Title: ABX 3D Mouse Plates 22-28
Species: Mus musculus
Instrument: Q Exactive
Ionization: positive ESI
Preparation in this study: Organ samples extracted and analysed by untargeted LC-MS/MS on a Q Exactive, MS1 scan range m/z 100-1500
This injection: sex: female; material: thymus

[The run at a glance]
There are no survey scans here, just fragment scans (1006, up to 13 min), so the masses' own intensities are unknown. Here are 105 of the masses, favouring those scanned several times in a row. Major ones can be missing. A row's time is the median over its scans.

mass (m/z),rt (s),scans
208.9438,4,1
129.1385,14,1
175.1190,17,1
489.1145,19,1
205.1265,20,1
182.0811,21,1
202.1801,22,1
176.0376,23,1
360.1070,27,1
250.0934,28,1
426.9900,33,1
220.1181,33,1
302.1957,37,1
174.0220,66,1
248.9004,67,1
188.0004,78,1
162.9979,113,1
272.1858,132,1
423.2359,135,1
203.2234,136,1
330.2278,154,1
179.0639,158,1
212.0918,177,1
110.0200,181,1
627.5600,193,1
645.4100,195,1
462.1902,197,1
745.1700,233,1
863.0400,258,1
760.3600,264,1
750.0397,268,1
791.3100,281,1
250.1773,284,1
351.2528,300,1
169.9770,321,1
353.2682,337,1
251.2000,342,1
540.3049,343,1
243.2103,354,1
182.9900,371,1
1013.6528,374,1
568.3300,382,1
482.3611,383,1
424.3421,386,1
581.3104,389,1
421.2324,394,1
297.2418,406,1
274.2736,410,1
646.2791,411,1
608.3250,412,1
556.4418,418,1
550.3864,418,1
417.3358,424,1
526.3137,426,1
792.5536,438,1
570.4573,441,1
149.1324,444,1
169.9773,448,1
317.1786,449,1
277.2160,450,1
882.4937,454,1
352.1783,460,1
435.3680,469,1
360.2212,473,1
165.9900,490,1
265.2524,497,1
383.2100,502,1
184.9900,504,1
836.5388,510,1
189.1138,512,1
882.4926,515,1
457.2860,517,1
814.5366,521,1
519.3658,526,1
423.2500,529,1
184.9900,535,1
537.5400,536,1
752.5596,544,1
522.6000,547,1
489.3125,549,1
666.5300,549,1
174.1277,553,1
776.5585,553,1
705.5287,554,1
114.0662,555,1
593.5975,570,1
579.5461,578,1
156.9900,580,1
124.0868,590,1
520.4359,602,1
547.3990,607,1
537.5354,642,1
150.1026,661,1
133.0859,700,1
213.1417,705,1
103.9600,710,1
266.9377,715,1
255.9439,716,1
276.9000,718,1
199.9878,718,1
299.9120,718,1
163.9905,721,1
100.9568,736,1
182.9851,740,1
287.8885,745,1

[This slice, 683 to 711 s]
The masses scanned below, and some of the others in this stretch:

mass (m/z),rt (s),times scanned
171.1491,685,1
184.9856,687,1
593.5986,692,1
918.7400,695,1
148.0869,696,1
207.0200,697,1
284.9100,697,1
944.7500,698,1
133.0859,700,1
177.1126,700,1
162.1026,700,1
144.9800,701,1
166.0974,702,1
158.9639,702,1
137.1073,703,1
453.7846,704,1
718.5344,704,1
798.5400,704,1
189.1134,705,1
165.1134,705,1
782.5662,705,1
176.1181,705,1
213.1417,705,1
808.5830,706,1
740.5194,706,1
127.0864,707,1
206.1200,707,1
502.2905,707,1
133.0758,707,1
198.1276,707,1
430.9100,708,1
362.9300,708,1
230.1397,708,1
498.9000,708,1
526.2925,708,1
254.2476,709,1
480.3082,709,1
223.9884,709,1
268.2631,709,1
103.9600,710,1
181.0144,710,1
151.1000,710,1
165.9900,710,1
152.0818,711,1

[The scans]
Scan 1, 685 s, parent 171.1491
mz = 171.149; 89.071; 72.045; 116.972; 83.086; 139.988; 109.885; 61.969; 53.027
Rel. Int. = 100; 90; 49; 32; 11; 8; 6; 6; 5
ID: Tentatively 3-Cyclohexyl-1,1-dimethylurea, CN(C)C(=O)NC1CCCCC1 (C9H18N2O, [M+H]+).
Ranked candidates for C9H18N2O [M+H]+:
  3-Cyclohexyl-1,1-dimethylurea, CN(C)C(=O)NC1CCCCC1, p=57%
  other, p=43%
Peaks:
  171.149: C9H19N2O+ precursor
  89.071: C3H9N2O+
  83.086: C6H11+
  72.045: C3H6NO+

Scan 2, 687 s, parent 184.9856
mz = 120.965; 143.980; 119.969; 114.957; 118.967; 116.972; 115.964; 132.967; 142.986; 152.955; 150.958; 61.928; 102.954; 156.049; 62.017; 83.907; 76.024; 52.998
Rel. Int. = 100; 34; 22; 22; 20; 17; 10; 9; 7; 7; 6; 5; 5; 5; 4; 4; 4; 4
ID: Likely inorganic or metal-containing ion.

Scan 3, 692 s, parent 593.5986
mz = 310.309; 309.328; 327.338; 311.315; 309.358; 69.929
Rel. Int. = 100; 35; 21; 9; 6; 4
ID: The ion is C38H77N2O2+.

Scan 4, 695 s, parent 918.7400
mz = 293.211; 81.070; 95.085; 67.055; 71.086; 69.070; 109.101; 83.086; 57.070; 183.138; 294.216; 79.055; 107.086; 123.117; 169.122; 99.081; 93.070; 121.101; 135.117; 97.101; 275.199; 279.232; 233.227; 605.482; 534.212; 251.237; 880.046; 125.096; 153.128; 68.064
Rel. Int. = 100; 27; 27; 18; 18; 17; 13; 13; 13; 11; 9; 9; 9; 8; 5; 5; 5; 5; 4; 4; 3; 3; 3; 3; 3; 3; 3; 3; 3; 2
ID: Best ion formula, uncertain: C55H100NO9+.
Peaks:
  293.211: C18H29O3+
  183.138: C11H19O2+
  169.122: C10H17O2+
  135.117: C10H15+
  123.117: C9H15+
  121.101: C9H13+
  109.101: C8H13+
  107.086: C8H11+
  99.081: C6H11O+
  95.085: C7H11+
  93.070: C7H9+
  83.086: C6H11+
  81.070: C6H9+
  79.055: C6H7+
  71.086: C5H11+
  69.070: C5H9+
  67.055: C5H7+
  57.070: C4H9+

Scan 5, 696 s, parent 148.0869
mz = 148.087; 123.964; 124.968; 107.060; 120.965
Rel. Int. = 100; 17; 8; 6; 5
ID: The ion is C8H10N3+. This scan alone may not settle the call.

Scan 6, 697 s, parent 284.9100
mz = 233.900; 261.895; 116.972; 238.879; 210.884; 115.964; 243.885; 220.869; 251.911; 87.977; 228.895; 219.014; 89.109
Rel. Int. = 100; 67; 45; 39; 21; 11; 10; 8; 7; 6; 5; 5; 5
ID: Likely inorganic or metal-containing ion.

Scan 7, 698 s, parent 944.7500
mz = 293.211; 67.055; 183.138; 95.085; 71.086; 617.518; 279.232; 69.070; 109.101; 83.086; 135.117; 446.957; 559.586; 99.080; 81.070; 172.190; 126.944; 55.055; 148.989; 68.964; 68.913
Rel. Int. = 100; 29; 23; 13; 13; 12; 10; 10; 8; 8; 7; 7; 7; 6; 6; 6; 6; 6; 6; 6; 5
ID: Best ion formula, uncertain: C57H102NO9+.
Peaks:
  293.211: C18H29O3+
  279.232: C18H31O2+
  183.138: C11H19O2+
  135.117: C10H15+
  109.101: C8H13+
  99.080: C6H11O+
  95.085: C7H11+
  83.086: C6H11+
  81.070: C6H9+
  71.086: C5H11+
  69.070: C5H9+
  67.055: C5H7+
  55.055: C4H7+

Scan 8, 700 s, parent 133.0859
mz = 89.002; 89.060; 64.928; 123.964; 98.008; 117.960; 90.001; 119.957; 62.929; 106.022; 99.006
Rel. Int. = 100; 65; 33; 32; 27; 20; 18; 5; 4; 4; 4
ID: The ion is C6H13O3+. Some main peaks are unassigned, so the spectrum may be mixed.

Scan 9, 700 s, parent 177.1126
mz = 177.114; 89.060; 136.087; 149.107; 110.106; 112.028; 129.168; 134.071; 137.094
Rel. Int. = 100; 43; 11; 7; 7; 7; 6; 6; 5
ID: The ion is C8H17O4+. This scan alone may not settle the call.

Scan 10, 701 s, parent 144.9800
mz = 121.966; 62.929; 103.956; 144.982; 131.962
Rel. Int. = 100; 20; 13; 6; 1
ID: Likely inorganic or metal-containing ion. This scan alone may not settle the call.

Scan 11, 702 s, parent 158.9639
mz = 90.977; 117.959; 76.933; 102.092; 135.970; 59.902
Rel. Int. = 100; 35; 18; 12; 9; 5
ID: Likely salt cluster ion.

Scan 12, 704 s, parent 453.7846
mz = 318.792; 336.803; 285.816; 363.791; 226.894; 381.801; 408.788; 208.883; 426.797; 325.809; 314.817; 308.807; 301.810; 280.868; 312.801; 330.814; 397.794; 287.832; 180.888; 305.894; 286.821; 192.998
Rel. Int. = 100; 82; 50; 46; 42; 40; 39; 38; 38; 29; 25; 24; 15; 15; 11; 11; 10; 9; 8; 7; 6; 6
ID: Likely inorganic or metal-containing ion.

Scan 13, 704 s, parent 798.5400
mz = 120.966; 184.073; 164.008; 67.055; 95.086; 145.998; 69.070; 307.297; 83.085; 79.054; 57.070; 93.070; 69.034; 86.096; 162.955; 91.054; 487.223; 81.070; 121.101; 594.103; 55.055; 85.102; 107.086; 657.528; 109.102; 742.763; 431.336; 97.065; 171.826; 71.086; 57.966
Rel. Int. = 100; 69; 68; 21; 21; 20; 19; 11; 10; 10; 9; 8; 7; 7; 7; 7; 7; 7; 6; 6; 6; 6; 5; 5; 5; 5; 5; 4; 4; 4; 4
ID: Best ion formula, uncertain: C45H78NNaO7P+. This ion alone may not settle the call.
Peaks:
  487.223: C25H37NaO6P+
  307.297: C19H40NaO+
  164.008: C2H8NNaO4P+
  145.998: C2H6NNaO3P+
  121.101: C9H13+
  109.102: C8H13+
  107.086: C8H11+
  97.065: C6H9O+
  95.086: C7H11+
  93.070: C7H9+
  91.054: C7H7+
  86.096: C5H12N+
  85.102: C6H13+
  83.085: C6H11+
  81.070: C6H9+
  79.054: C6H7+
  71.086: C5H11+
  69.070: C5H9+
  69.034: C4H5O+
  67.055: C5H7+
  57.070: C4H9+
  55.055: C4H7+

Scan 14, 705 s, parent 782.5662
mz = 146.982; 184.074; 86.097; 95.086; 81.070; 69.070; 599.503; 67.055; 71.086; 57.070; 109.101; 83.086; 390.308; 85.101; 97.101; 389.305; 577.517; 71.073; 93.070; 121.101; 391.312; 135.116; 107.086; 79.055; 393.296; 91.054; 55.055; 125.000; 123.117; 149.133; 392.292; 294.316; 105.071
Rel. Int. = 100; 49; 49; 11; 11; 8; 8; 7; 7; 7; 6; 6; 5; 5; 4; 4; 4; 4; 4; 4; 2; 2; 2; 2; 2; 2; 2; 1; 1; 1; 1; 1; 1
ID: Ion C42H82NNaO8P+, likely [M+Na]+ of C42H82NO8P; structure open.
Peaks:
  389.305: C25H41O3+
  146.982: C2H5NaO4P+
  109.101: C8H13+
  97.101: C7H13+
  95.086: C7H11+
  86.097: C5H12N+
  85.101: C6H13+
  83.086: C6H11+
  81.070: C6H9+
  71.086: C5H11+
  69.070: C5H9+
  67.055: C5H7+
  57.070: C4H9+

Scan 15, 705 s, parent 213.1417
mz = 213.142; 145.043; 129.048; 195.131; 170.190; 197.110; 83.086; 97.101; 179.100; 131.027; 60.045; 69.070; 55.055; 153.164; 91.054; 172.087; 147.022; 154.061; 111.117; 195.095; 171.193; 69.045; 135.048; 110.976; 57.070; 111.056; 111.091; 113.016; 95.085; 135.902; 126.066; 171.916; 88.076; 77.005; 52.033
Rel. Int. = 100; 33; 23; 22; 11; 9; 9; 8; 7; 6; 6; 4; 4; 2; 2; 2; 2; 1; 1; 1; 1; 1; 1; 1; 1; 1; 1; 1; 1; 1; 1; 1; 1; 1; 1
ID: Mass differences fit H2O to 195.131. Fragments with one fitting formula: 153.164 C11H21+, 97.101 C7H13+, 83.086 C6H11+, 69.070 C5H9+, 55.055 C4H7+.

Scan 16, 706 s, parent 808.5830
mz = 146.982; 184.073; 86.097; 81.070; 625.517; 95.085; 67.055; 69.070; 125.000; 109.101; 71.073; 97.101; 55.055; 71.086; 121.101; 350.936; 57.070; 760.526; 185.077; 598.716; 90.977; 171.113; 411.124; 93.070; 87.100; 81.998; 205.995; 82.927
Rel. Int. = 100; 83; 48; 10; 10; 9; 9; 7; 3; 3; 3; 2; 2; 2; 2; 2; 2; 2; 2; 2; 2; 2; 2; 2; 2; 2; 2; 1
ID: Best ion formula, uncertain: C44H84NNaO8P+.
Peaks:
  146.982: C2H5NaO4P+
  95.085: C7H11+
  86.097: C5H12N+
  81.070: C6H9+
  69.070: C5H9+
  67.055: C5H7+

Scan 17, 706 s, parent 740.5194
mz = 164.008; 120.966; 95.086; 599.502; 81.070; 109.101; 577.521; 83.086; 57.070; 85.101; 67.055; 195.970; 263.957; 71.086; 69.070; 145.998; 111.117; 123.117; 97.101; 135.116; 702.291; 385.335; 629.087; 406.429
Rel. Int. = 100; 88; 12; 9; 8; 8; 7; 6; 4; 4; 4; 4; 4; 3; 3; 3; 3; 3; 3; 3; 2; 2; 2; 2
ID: Ion C39H76NNaO8P+, likely [M+Na]+ of C39H76NO8P; structure open.
Peaks:
  599.502: C37H68NaO4+
  577.521: C37H69O4+
  164.008: C2H8NNaO4P+
  109.101: C8H13+
  95.086: C7H11+
  85.101: C6H13+
  83.086: C6H11+
  81.070: C6H9+
  67.055: C5H7+
  57.070: C4H9+

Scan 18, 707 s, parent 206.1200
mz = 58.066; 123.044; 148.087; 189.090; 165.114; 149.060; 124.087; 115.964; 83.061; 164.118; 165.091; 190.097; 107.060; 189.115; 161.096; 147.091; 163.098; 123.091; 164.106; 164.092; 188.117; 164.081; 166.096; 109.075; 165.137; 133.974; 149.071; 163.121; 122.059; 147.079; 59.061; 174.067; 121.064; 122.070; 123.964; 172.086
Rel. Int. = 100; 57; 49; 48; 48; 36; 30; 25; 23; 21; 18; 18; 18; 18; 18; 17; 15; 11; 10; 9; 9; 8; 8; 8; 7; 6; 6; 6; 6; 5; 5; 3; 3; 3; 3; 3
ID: Fragments with one fitting formula: 58.066 C3H8N+.

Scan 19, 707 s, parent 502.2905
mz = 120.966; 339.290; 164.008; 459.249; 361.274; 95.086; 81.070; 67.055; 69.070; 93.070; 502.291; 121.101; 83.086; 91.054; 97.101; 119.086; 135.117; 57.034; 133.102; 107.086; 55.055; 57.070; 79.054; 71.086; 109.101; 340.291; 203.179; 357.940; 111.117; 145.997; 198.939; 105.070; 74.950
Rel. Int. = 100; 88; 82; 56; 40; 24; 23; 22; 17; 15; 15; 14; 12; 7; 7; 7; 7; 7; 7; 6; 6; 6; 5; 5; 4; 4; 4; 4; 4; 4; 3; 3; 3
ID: The ion is C23H46NNaO7P+. Class: Glycerophospholipids.
Peaks:
  502.291: C23H46NNaO7P+ precursor
  459.249: C21H41NaO7P+
  339.290: C21H39O3+
  164.008: C2H8NNaO4P+
  135.117: C10H15+
  133.102: C10H13+
  121.101: C9H13+
  119.086: C9H11+
  109.101: C8H13+
  107.086: C8H11+
  97.101: C7H13+
  95.086: C7H11+
  93.070: C7H9+
  91.054: C7H7+
  83.086: C6H11+
  81.070: C6H9+
  79.054: C6H7+
  71.086: C5H11+
  69.070: C5H9+
  67.055: C5H7+
  57.070: C4H9+
  57.034: C3H5O+
  55.055: C4H7+

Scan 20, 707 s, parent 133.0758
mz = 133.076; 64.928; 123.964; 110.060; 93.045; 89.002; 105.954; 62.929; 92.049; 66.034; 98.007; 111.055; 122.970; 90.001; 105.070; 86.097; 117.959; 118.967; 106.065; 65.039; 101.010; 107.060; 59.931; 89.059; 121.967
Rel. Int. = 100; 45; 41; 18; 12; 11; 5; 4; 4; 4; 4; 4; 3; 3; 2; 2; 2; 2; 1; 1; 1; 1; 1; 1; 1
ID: Best ion formula, uncertain: C8H9N2+. The call may need more than this one scan. Some main peaks are unassigned, so the spectrum may be mixed.

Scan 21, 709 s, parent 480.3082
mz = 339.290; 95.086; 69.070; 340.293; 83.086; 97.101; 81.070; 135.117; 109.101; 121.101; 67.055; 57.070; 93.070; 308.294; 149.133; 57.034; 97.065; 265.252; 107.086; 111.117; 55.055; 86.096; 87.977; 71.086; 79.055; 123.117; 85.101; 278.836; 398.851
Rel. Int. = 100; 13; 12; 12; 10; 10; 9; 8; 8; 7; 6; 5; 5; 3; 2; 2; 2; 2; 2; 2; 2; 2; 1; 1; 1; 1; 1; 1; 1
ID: [M+H]+ of LPE 18:1, C23H46NO7P (rule-based lipid annotation). Double-bond position and branching are not determined.
Peaks:
  339.290: C21H39O3+
  135.117: C10H15+
  121.101: C9H13+
  109.101: C8H13+
  97.101: C7H13+
  95.086: C7H11+
  93.070: C7H9+
  83.086: C6H11+
  81.070: C6H9+
  69.070: C5H9+
  67.055: C5H7+
  57.070: C4H9+

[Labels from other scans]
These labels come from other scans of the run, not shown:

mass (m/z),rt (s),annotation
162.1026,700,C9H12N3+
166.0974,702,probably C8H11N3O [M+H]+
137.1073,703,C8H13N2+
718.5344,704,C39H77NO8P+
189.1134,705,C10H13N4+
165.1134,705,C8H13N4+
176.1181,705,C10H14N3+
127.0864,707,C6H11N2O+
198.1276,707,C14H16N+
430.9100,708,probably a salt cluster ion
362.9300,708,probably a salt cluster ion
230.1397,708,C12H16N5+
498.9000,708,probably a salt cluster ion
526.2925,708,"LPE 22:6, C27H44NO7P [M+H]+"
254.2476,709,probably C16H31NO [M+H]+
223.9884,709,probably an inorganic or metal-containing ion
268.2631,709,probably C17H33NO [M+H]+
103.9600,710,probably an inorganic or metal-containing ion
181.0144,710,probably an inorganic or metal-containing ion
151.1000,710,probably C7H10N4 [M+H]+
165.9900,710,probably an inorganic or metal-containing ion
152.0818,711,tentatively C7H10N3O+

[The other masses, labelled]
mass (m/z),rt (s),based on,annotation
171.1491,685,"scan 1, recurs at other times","tentatively 3-Cyclohexyl-1,1-dimethylurea, C9H18N2O [M+H]+ (perhaps background, or a peak's tail)"
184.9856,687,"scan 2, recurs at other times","probably an inorganic or metal-containing ion (perhaps background, or a peak's tail)"
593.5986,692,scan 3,probably C38H77N2O2+
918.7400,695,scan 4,tentatively C55H100NO9+
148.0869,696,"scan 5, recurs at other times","probably C8H10N3+ (perhaps background, or a peak's tail)"
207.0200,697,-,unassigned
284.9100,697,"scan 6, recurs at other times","probably an inorganic or metal-containing ion (perhaps background, or a peak's tail)"
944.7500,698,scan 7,tentatively C57H102NO9+
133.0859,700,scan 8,probably C6H13O3+ (the spectrum may be mixed)
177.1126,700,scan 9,probably C8H17O4+
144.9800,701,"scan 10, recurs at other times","probably an inorganic or metal-containing ion (perhaps background, or a peak's tail)"
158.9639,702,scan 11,probably a salt cluster ion
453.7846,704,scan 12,probably an inorganic or metal-containing ion
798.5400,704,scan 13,tentatively C45H78NNaO7P+
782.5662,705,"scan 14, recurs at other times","probably C42H82NO8P [M+Na]+ (perhaps background, or a peak's tail)"
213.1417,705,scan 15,unassigned
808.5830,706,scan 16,tentatively C44H84NNaO8P+
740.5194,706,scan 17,probably C39H76NO8P [M+Na]+
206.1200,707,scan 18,unassigned
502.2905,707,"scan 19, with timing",probably [M+Na]+ of the molecule that gives 480.3082 (LPE 18:1)
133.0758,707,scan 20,tentatively C8H9N2+ (the spectrum may be mixed)
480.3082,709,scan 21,"LPE 18:1, C23H46NO7P [M+H]+"

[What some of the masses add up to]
- At 709 s, 2 masses probably come from one molecule, LPE 18:1 (C23H46NO7P): 480.3082 [M+H]+ and 502.2905 [M+Na]+.